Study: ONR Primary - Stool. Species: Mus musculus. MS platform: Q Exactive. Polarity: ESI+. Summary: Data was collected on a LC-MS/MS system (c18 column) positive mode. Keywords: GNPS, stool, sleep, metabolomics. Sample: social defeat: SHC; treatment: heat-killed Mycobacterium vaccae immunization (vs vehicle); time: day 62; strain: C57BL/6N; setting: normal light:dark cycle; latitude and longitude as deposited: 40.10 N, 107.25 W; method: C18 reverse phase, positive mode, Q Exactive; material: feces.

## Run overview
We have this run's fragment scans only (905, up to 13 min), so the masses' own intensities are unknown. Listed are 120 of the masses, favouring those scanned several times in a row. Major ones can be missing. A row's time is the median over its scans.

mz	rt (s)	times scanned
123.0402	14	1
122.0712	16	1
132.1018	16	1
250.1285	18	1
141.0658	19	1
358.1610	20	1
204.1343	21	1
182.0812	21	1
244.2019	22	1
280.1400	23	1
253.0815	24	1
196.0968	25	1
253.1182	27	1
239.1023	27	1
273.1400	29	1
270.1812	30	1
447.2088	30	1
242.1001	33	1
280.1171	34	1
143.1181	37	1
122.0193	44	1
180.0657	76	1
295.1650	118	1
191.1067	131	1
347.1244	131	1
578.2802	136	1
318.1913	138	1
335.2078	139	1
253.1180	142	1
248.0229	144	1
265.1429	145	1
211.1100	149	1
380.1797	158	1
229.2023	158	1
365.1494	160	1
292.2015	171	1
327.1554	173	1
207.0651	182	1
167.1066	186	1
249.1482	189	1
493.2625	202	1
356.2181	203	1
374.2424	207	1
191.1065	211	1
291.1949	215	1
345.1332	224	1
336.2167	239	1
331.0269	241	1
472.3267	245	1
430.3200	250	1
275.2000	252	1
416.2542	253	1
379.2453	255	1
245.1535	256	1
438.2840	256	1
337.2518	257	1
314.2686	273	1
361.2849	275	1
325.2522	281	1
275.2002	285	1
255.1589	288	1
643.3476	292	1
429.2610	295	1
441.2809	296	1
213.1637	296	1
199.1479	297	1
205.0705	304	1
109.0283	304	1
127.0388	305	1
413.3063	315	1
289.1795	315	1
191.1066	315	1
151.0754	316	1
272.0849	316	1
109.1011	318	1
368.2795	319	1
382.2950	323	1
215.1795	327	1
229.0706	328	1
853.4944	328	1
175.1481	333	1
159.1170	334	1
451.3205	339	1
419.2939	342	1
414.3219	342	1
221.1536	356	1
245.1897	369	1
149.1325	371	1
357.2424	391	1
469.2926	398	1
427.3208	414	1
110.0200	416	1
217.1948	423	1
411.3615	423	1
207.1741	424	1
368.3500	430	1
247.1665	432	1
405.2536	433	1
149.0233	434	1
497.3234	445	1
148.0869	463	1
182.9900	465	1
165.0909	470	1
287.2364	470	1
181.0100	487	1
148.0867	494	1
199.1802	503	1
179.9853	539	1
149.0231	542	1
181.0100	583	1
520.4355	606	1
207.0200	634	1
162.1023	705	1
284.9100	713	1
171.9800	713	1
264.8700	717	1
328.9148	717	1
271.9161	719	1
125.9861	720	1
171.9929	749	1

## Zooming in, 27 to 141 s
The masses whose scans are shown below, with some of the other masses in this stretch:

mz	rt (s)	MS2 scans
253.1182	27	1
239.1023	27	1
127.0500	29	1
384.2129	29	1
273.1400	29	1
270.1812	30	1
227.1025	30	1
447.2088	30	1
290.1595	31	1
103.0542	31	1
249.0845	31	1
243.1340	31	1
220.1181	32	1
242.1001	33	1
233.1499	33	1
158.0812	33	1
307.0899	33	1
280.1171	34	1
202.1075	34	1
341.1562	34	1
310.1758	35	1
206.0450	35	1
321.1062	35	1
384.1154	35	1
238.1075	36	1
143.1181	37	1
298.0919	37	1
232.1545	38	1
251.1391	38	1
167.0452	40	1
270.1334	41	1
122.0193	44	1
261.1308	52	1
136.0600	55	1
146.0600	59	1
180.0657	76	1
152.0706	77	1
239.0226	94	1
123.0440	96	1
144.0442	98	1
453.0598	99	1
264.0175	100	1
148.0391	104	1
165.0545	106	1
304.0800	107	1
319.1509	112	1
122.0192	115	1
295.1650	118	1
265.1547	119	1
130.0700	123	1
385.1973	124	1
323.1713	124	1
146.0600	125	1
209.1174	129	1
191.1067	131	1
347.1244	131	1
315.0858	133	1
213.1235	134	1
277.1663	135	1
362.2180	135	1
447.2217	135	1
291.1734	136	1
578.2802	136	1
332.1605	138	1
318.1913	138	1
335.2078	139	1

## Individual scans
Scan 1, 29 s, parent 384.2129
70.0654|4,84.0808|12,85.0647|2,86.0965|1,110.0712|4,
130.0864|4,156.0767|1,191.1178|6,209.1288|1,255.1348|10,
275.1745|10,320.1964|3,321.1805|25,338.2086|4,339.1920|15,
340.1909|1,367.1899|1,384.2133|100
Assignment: C18H30N3O6+; most likely C18H29N3O6 as [M+H]+. No structure assigned. Likely class: Carboxylic acids and derivatives.
Peaks:
- 70.0654 = C4H8N+
- 84.0808 = C5H10N+
- 85.0647 = C5H9O+
- 86.0965 = C5H12N+
- 110.0712 = C5H8N3+
- 130.0864 = C6H12NO2+
- 156.0767 = C6H10N3O2+
- 191.1178 = C11H15N2O+ (C7H15NO5 lost)
- 209.1288 = C11H17N2O2+ (C7H13NO4 lost)
- 255.1348 = C12H19N2O4+ (C6H11NO2 lost)
- 275.1745 = C16H23N2O2+ (C2H7NO4 lost)
- 320.1964 = C17H26N3O3+ (CH2O2 + H2O lost)
- 321.1805 = C17H25N2O4+ (CH5NO2 lost)
- 338.2086 = C17H28N3O4+ (CH2O2 lost)
- 339.1920 = C17H27N2O5+ (CH3NO lost)
- 384.2133 = C18H30N3O6+ (precursor)

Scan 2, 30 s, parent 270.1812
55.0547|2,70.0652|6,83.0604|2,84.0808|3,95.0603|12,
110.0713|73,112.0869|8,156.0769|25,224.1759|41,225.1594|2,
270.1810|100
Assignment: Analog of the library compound (CCCCCC(CC)NC(Cc1cnc[nH]1)C(=O)O); mass difference +1.9793, +O -CH2. So [M+H]+ of C13H23N3O3.
Peaks:
- 83.0604 = C4H7N2+ (C9H17NO3 lost)
- 95.0603 = C5H7N2+ (C8H17NO3 lost)
- 110.0713 = C5H8N3+ (C8H16O3 lost)
- 112.0869 = C5H10N3+ (C8H14O3 lost)
- 156.0769 = C6H10N3O2+ (C7H14O lost)
- 224.1759 = C12H22N3O+ (CH2O2 lost)
- 270.1810 = C13H24N3O3+ (precursor)

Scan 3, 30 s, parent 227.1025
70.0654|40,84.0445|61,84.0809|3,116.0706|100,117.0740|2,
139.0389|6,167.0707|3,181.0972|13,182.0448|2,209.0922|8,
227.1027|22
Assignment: Neutral formula C10H14N2O4 ([M+H]+); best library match PyroGlu-Pro, SMILES O=C1CCC(C(=O)N2CCCC2C(=O)O)N1. Isomers are not excluded. Class: Carboxylic acids and derivatives.
Peaks:
- 70.0654 = C4H8N+ pyrrolinium (proline/pyrrolidine immonium)
- 84.0445 = C4H6NO+ (*C1CCC(=O)N1)
- 84.0809 = C5H10N+ (C5H5NO4 lost)
- 116.0706 = C5H10NO2+ (C5H5NO2 lost)
- 139.0389 = C7H7O3+ (C3H8N2O lost)
- 167.0707 = C9H11O3+ (CH4N2O lost)
- 181.0972 = C9H13N2O2+ (CH2O2 lost)
- 182.0448 = C8H8NO4+ (C2H7N lost)
- 209.0922 = C10H13N2O3+ (H2O lost)
- 227.1027 = C10H15N2O4+ (precursor)

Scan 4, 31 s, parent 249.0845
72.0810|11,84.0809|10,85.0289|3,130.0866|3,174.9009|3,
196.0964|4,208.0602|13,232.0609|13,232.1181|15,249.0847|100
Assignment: Appears at about the same time as scan 3, and the two masses fit one molecule, C10H14N2O4, as [M+H]+ there and [M+Na]+ here. That would make the ion C10H14N2NaO4+.
Peaks:
- 72.0810 = C4H10N+ (C6H4NNaO4 lost)
- 84.0809 = C5H10N+ (C5H4NNaO4 lost)
- 85.0289 = C4H5O2+ (C6H9N2NaO2 lost)
- 130.0866 = C6H12NO2+ (C4H2NNaO2 lost)
- 196.0964 = C10H14NO3+ (NNaO lost)
- 208.0602 = C10H10NO4+
- 249.0847 = C10H14N2NaO4+ (precursor)

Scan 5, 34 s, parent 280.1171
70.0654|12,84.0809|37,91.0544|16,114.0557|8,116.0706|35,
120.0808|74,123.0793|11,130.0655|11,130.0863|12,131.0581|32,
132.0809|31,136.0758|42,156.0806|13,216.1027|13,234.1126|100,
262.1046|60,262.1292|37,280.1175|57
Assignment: Best ion formula, uncertain: C14H18NO5+.
Peaks:
- 70.0654 = C4H8N+
- 84.0809 = C5H10N+ (C9H8O5 lost)
- 91.0544 = C7H7+ (C7H11NO5 lost)
- 114.0557 = C5H8NO2+ (C9H10O3 lost)
- 116.0706 = C5H10NO2+ (C9H8O3 lost)
- 120.0808 = C8H10N+ (C6H8O5 lost)
- 130.0655 = C9H8N+ (C5H10O5 lost)
- 130.0863 = C6H12NO2+ (C8H6O3 lost)
- 132.0809 = C9H10N+ (C5H8O5 lost)
- 136.0758 = C8H10NO+ (C6H8O4 lost)
- 156.0806 = C11H10N+ (C3H8O5 lost)
- 216.1027 = C13H14NO2+ (CH2O2 + H2O lost)
- 234.1126 = C13H16NO3+ (CH2O2 lost)
- 280.1175 = C14H18NO5+ (precursor)

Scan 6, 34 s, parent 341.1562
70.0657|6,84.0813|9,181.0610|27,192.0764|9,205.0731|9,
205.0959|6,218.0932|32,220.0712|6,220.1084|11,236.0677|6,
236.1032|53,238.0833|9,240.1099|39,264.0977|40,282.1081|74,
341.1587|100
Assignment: Small ions: 84.0813 C5H10N+, 70.0657 C4H8N+. No confident formula. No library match.

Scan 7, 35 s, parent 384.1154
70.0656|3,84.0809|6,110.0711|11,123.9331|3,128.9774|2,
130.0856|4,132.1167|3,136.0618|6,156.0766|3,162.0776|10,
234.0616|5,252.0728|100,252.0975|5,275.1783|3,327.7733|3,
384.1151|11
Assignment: S-N6-succinyladenosine, O=C(O)CC(Nc1ncnc2c1ncn2C1OC(CO)C(O)C1O)C(=O)O; C14H17N5O8, [M+H]+. No standard was run. Likely class: Purine nucleosides.
Peaks:
- 84.0809 = C5H10N+
- 110.0711 = C5H8N3+
- 136.0618 = C5H6N5+ protonated adenine
- 162.0776 = C7H8N5+
- 252.0728 = C9H10N5O4+ (*n1cnc2c(NC(CC(=O)O)C(=O)O)ncnc21)
- 252.0975 = C11H14N3O4+ (C3H4N2O4 lost)
- 384.1151 = C14H18N5O8+ (precursor)
Candidates for C14H17N5O8 [M+H]+, with the chance of each:
- 91% S-N6-succinyladenosine, O=C(O)CC(Nc1ncnc2c1ncn2C1OC(CO)C(O)C1O)C(=O)O
- 9% something else

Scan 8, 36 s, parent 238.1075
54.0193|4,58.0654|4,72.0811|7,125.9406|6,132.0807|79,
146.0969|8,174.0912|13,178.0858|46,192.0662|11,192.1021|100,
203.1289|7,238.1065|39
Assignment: C12H16NO4+; most likely C12H15NO4 as [M+H]+. No structure assigned. Likely class: Carboxylic acids and derivatives.
Peaks:
- 58.0654 = C3H8N+ (C9H8O4 lost)
- 72.0811 = C4H10N+ (C8H6O4 lost)
- 132.0807 = C9H10N+ (C3H6O4 lost)
- 146.0969 = C10H12N+ (C2H4O4 lost)
- 174.0912 = C11H12NO+ (CH2O2 + H2O lost)
- 178.0858 = C10H12NO2+ (C2H4O2 lost)
- 192.0662 = C10H10NO3+ (C2H6O lost)
- 192.1021 = C11H14NO2+ (CH2O2 lost)
- 238.1065 = C12H16NO4+ (precursor)
Candidates for C12H15NO4 [M+H]+, with the chance of each:
- 22% 2-(2-carboxyethylamino)-3-phenylpropanoic acid, O=C(O)CCNC(Cc1ccccc1)C(=O)O (in silico)
- 78% something else

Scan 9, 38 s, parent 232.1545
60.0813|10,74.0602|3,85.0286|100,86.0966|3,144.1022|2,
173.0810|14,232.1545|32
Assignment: C11H22NO4, seen as [M]+: CAR 4:0. Branching and the place of the chain on the backbone are not determined. Class: acylcarnitine.
Peaks:
- 60.0813 = C3H10N+ (C8H12O4 lost)
- 85.0286 = C4H5O2+ (C7H17NO2 lost)
- 144.1022 = C7H14NO2+ (C4H8O2 lost)
- 173.0810 = C8H13O4+ (C3H9N lost)
- 232.1545 = C11H22NO4+ (precursor)

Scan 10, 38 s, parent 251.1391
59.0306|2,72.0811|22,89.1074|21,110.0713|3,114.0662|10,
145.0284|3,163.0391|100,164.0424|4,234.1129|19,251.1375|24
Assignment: C13H18N2O3, [M+H]+: Caffeoyl putrescin or an isomer (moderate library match). C(=CC(=O)NCCCCN)c1ccc(O)c(O)c1. (Cinnamic acids and derivatives).
Peaks:
- 72.0811 = C4H10N+ (C9H9NO3 lost)
- 89.1074 = C4H13N2+ (C9H6O3 lost)
- 163.0391 = C9H7O3+ (C4H12N2 lost)
- 234.1129 = C13H16NO3+ (NH3 lost)
- 251.1375 = C13H19N2O3+ (precursor)

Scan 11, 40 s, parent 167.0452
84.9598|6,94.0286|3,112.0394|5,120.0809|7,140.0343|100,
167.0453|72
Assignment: C7H7N2O3+; most likely C7H6N2O3 as [M+H]+. No structure assigned. Likely class: Pyridines and derivatives.
Peaks:
- 112.0394 = C5H6NO2+ (C2HNO lost)
- 140.0343 = C6H6NO3+ (HCN lost)
- 167.0453 = C7H7N2O3+ (precursor)
Candidates for C7H6N2O3 [M+H]+, with the chance of each:
- 12% 6-carbamoylpyridine-2-carboxylic acid, NC(=O)c1cccc(C(=O)O)n1
- 8% 2-carbamoylpyridine-4-carboxylic acid, NC(=O)c1cc(C(=O)O)ccn1
- 80% something else

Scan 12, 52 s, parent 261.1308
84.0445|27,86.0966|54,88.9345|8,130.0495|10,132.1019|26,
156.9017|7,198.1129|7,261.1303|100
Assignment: Small ions: 132.1019 C6H14NO2+, 86.0966 C5H12N+, 84.0445 C4H6NO+. Often a marker: 86.0966 (leucine or isoleucine immonium), 84.0445 (glutamate or glutamine fragment); isomers are possible. No confident formula. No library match.

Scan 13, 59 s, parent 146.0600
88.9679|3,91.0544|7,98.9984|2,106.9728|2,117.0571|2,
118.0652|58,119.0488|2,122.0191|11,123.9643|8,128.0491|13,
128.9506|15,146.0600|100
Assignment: Composition C9H8NO+; not identified further. Likely class: Indoles and derivatives.
Peaks:
- 91.0544 = C7H7+ (C2HNO lost)
- 118.0652 = C8H8N+ (CO lost)
- 128.0491 = C9H6N+ (H2O lost)
- 146.0600 = C9H8NO+ (precursor)

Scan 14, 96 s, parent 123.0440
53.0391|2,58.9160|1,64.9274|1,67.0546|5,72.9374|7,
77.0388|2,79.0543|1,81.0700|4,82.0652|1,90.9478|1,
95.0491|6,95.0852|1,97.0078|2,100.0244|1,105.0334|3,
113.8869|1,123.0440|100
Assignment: Composition C7H7O2+; not identified further.

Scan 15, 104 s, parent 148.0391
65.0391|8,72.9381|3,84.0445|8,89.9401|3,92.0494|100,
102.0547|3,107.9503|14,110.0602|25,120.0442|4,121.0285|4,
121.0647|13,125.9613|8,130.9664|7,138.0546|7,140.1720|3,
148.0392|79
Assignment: Composition C8H6NO2+; not identified further.
Peaks:
- 65.0391 = C5H5+ (C3HNO2 lost)
- 92.0494 = C6H6N+ (C2O2 lost)
- 120.0442 = C7H6NO+ (CO lost)
- 121.0285 = C7H5O2+ (HCN lost)
- 148.0392 = C8H6NO2+ (precursor)

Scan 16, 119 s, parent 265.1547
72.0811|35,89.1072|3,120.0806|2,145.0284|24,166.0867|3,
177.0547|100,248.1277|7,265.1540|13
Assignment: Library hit: Feruloylputrescine; C14H20N2O3; [M+H]+; COc1cc(C=CC(=O)NCCCCN)ccc1O. Regioisomers cannot be ruled out by MS2. Belongs to Cinnamic acids and derivatives.
Peaks:
- 72.0811 = C4H10N+ (*CCCCN)
- 89.1072 = C4H13N2+ (*NCCCCN)
- 145.0284 = C9H5O2+
- 177.0547 = C10H9O3+ feruloyl acylium
- 248.1277 = C14H18NO3+ (NH3 lost)
- 265.1540 = C14H21N2O3+ (precursor)

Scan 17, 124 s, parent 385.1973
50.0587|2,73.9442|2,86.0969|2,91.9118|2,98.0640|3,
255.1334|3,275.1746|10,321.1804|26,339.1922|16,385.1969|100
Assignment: Best ion formula, uncertain: C18H29N2O7+.
Peaks:
- 86.0969 = C5H12N+
- 255.1334 = C12H19N2O4+ (C6H10O3 lost)
- 275.1746 = C16H23N2O2+ (C2H6O5 lost)
- 321.1804 = C17H25N2O4+ (CH2O2 + H2O lost)
- 339.1922 = C17H27N2O5+ (CH2O2 lost)
- 385.1969 = C18H29N2O7+ (precursor)

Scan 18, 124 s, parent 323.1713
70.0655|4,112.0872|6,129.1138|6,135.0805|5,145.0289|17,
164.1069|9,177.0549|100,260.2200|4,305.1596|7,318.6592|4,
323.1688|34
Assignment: C15H23N4O4+; most likely C15H22N4O4 as [M+H]+. No structure assigned. Likely class: Cinnamic acids and derivatives.
Peaks:
- 70.0655 = C4H8N+
- 112.0872 = C5H10N3+
- 129.1138 = C5H13N4+ (C10H10O4 lost)
- 135.0805 = C9H11O+ (C6H12N4O3 lost)
- 145.0289 = C9H5O2+ (C6H18N4O2 lost)
- 164.1069 = C10H14NO+ (C5H9N3O3 lost)
- 177.0549 = C10H9O3+ (C5H14N4O lost)
- 323.1688 = C15H23N4O4+ (precursor)
Candidates for C15H22N4O4 [M+H]+, with the chance of each:
- 11% COc1cc(C=CC(=O)NCCC(O)CNC(=N)N)ccc1O (in silico)
- 3% COc1cc(C=CC(=O)NCC(O)CCNC(=N)N)ccc1O (in silico)
- 86% something else

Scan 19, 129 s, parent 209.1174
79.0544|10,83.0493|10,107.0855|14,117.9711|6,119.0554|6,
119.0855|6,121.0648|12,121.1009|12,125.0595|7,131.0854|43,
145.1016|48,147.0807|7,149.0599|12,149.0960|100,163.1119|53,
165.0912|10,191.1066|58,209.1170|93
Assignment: Tentatively 12-hydroxyjasmonic acid, O=C(O)CC1CCC(=O)C1CC=CCCO or a related isomer (C12H18O4, [M+H-H2O]+).
Peaks:
- 79.0544 = C6H7+ (C6H10O3 lost)
- 83.0493 = C5H7O+ (C7H10O2 lost)
- 107.0855 = C8H11+ (C4H6O3 lost)
- 119.0855 = C9H11+ (C3H6O3 lost)
- 121.0648 = C8H9O+ (C4H8O2 lost)
- 121.1009 = C9H13+ (C3H4O3 lost)
- 125.0595 = C7H9O2+ (C5H8O lost)
- 131.0854 = C10H11+ (C2H6O3 lost)
- 145.1016 = C11H13+ (CH2O2 + H2O lost)
- 147.0807 = C10H11O+ (C2H6O2 lost)
- 149.0599 = C9H9O2+ (C3H8O lost)
- 149.0960 = C10H13O+ (C2H4O2 lost)
- 163.1119 = C11H15O+ (CH2O2 lost)
- 165.0912 = C10H13O2+ (C2H4O lost)
- 191.1066 = C12H15O2+ (H2O lost)
- 209.1170 = C12H17O3+ (precursor)
Candidates for C12H18O4 [M+H-H2O]+, with the chance of each:
- 22% 12-hydroxyjasmonic acid, O=C(O)CC1CCC(=O)C1CC=CCCO
- 6% 4'-hydroxyjasmonic acid, CC(O)C=CCC1C(=O)CCC1CC(=O)O
- 72% something else

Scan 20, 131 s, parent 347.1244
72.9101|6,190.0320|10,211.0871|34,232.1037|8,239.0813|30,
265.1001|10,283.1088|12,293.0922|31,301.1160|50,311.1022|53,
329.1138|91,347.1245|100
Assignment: C17H19N2O6+; most likely C17H18N2O6 as [M+H]+. No structure assigned. Likely class: Harmala alkaloids.
Peaks:
- 211.0871 = C13H11N2O+ (C4H8O5 lost)
- 239.0813 = C14H11N2O2+ (C3H8O4 lost)
- 283.1088 = C16H15N2O3+ (CH2O2 + H2O lost)
- 293.0922 = C17H13N2O3+ (3 H2O lost)
- 311.1022 = C17H15N2O4+ (2 H2O lost)
- 329.1138 = C17H17N2O5+ (H2O lost)
- 347.1245 = C17H19N2O6+ (precursor)
Candidates for C17H18N2O6 [M+H]+, with the chance of each:
- 13% O=C(O)c1cc2c([nH]c3ccccc32)c(C(O)CC(O)C(O)CO)n1 (in silico)
- 4% O=C(O)C(O)CC(O)C(O)C(O)c1nccc2c1[nH]c1ccccc12 (in silico)
- 83% something else

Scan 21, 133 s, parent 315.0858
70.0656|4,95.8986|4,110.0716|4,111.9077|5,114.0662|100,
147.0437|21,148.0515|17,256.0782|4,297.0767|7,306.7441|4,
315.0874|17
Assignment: Best ion formula, uncertain: C17H15O6+. This scan alone may not settle the call.

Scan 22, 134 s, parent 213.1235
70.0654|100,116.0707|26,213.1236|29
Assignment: Tentatively Pro-Pro, O=C(O)C1CCCN1C(=O)C1CCCN1 or a related isomer (C10H16N2O3, [M+H]+). Likely class: Carboxylic acids and derivatives.
Peaks:
- 70.0654 = C4H8N+ (C6H9NO3 lost)
- 116.0707 = C5H10NO2+ (C5H7NO lost)
- 213.1236 = C10H17N2O3+ (precursor)

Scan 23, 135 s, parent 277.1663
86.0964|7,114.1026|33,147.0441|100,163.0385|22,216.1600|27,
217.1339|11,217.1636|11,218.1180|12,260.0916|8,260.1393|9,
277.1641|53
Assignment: Small ions: 114.1026 C5H12N3+, 86.0964 C5H12N+. Formula candidates: C14H21N4O2+ 0.28. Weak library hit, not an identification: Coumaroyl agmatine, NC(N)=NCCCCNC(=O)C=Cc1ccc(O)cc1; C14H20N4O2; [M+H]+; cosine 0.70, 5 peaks.

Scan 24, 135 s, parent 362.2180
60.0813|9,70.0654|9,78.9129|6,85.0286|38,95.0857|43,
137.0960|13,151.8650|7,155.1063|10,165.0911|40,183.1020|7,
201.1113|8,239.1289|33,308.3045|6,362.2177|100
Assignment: [M+H]+ of CAR 10:1;O3, C17H31NO7.
Peaks:
- 60.0813 = C3H10N+
- 70.0654 = C4H8N+
- 85.0286 = C4H5O2+
- 95.0857 = C7H11+
- 137.0960 = C9H13O+
- 155.1063 = C9H15O2+
- 165.0911 = C10H13O2+
- 183.1020 = C10H15O3+ (C7H17NO4 lost)
- 201.1113 = C10H17O4+ (C7H15NO3 lost)
- 362.2177 = C17H32NO7+ (precursor)

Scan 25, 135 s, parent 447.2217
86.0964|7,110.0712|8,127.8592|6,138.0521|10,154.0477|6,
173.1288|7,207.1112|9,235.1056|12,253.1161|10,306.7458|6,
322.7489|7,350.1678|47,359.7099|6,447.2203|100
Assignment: Appears at about the same time as scan 22, and the two masses fit one molecule, C10H16N2O3, as [M+H]+ there and [2M+Na]+ here. The ion is then C20H32N4NaO6+.
Peaks:
- 86.0964 = C5H12N+
- 110.0712 = C5H8N3+
- 138.0521 = C5H9NNaO2+
- 154.0477 = C5H9NNaO3+
- 173.1288 = C8H17N2O2+
- 207.1112 = C9H16N2NaO2+
- 235.1056 = C10H16N2NaO3+
- 253.1161 = C10H18N2NaO4+ (C10H14N2O2 lost)
- 350.1678 = C15H25N3NaO5+ (C5H7NO lost)
- 447.2203 = C20H32N4NaO6+ (precursor)

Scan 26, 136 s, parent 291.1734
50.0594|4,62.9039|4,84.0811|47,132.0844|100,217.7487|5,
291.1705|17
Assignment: Best ion formula, uncertain: C13H27N2O3S+. This scan alone may not settle the call.
Peaks:
- 84.0811 = C5H10N+
- 132.0844 = C6H14NS+ (C7H13NO3 lost)
- 291.1705 = C13H27N2O3S+ (precursor)

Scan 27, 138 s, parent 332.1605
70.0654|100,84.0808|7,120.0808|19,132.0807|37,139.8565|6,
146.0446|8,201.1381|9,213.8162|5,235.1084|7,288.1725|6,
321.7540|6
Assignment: Formula C17H21N3O4 ([M+H]+), rings plus double bonds: 9. No structure assigned.
Peaks:
- 70.0654 = C4H8N+
- 84.0808 = C5H10N+
- 120.0808 = C8H10N+
- 132.0807 = C9H10N+
- 146.0446 = C5H8NO4+ (C12H14N2 lost)
- 201.1381 = C13H17N2+ (C4H5NO4 lost)
- 235.1084 = C12H15N2O3+ (C5H7NO lost)

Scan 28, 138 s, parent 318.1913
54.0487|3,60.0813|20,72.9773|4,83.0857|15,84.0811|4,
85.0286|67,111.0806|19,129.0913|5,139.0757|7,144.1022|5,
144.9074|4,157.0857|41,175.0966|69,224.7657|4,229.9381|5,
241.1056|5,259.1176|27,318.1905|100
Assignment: Tentatively the lipid CAR 8:1;O2 (C15H27NO6, [M+H]+).
Peaks:
- 60.0813 = C3H10N+
- 83.0857 = C6H11+
- 84.0811 = C5H10N+
- 85.0286 = C4H5O2+
- 111.0806 = C7H11O+
- 129.0913 = C7H13O2+ (C8H15NO4 lost)
- 139.0757 = C8H11O2+ (C7H17NO4 lost)
- 144.1022 = C7H14NO2+ (C8H14O4 lost)
- 157.0857 = C8H13O3+ (C7H15NO3 lost)
- 175.0966 = C8H15O4+ (C7H13NO2 lost)
- 259.1176 = C12H19O6+ (C3H9N lost)
- 318.1905 = C15H28NO6+ (precursor)

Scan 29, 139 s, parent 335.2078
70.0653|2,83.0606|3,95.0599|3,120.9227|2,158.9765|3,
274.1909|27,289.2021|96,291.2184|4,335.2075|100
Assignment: Formula only (level 4): C17H26N4O3, [M+H]+.
Peaks:
- 274.1909 = C16H24N3O+ (CH3NO2 lost)
- 289.2021 = C16H25N4O+ (CH2O2 lost)
- 335.2075 = C17H27N4O3+ (precursor)

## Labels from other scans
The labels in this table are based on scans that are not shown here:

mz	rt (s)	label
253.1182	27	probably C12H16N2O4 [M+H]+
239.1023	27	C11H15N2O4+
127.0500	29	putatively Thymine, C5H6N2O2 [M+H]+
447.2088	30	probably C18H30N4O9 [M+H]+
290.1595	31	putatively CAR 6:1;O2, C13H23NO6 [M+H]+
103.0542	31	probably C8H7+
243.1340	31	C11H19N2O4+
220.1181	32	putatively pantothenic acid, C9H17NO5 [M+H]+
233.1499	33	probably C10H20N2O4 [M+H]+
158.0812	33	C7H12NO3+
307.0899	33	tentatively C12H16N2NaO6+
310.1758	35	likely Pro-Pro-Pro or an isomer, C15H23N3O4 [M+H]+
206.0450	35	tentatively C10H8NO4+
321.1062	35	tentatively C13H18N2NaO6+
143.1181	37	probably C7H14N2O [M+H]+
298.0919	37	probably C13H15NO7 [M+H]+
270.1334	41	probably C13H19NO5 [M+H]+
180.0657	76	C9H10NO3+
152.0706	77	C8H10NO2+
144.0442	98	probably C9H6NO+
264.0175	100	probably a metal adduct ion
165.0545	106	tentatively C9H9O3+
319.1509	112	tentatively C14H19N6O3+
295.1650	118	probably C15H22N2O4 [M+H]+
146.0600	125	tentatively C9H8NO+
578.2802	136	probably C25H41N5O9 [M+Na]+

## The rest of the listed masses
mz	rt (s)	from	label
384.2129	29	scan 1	probably C18H29N3O6 [M+H]+
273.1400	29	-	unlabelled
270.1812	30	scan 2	probably C13H23N3O3 [M+H]+
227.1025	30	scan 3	putatively PyroGlu-Pro, C10H14N2O4 [M+H]+
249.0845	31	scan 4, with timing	probably [M+Na]+ of the molecule that gives 227.1025 (putatively PyroGlu-Pro)
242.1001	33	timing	probably [M+Na]+ of the molecule that gives 220.1181 (putatively pantothenic acid)
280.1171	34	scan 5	tentatively C14H18NO5+
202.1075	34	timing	probably [M+H-H2O]+ of the molecule that gives 220.1181 (putatively pantothenic acid)
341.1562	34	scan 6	unlabelled
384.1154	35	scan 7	S-N6-succinyladenosine, C14H17N5O8 [M+H]+
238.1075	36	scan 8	probably C12H15NO4 [M+H]+
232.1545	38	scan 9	putatively CAR 4:0, C11H22NO4 [M]+
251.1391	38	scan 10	tentatively Caffeoyl putrescin or an isomer, C13H18N2O3 [M+H]+
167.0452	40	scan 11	probably C7H6N2O3 [M+H]+
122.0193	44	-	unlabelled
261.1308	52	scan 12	unlabelled
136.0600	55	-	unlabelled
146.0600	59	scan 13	C9H8NO+
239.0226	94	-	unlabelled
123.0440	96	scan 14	probably C7H7O2+
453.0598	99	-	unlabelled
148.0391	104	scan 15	C8H6NO2+
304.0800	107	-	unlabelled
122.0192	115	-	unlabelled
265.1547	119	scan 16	putatively Feruloylputrescine, C14H20N2O3 [M+H]+
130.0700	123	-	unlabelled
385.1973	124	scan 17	tentatively C18H29N2O7+
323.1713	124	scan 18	probably C15H22N4O4 [M+H]+
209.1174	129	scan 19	tentatively 12-hydroxyjasmonic acid or an isomer, C12H18O4 [M+H-H2O]+
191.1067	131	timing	probably [M+H-2H2O]+ of the molecule that gives 209.1174 (tentatively 12-hydroxyjasmonic acid or an isomer)
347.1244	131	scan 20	probably C17H18N2O6 [M+H]+
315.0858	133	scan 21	tentatively C17H15O6+
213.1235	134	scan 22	tentatively Pro-Pro or an isomer, C10H16N2O3 [M+H]+
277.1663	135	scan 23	unlabelled
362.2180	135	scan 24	CAR 10:1;O3, C17H31NO7 [M+H]+
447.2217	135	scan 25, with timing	probably [2M+Na]+ of the molecule that gives 213.1235 (tentatively Pro-Pro or an isomer)
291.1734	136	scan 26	tentatively C13H27N2O3S+
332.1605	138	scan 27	probably C17H21N3O4 [M+H]+
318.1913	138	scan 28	tentatively CAR 8:1;O2, C15H27NO6 [M+H]+
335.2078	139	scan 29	probably C17H26N4O3 [M+H]+

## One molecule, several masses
- At 30 s, 2 masses probably come from one molecule, putatively PyroGlu-Pro (C10H14N2O4): 227.1025 [M+H]+ and 249.0845 [M+Na]+.
- At 32 s, 3 masses probably come from one molecule, putatively pantothenic acid (C9H17NO5): 220.1181 [M+H]+, 242.1001 [M+Na]+ and 202.1075 [M+H-H2O]+.
- At 129 s, 2 masses probably come from one molecule, tentatively 12-hydroxyjasmonic acid or an isomer (C12H18O4): 209.1174 [M+H-H2O]+ and 191.1067 [M+H-2H2O]+.
- At 134 s, 2 masses probably come from one molecule, tentatively Pro-Pro or an isomer (C10H16N2O3): 213.1235 [M+H]+ and 447.2217 [2M+Na]+.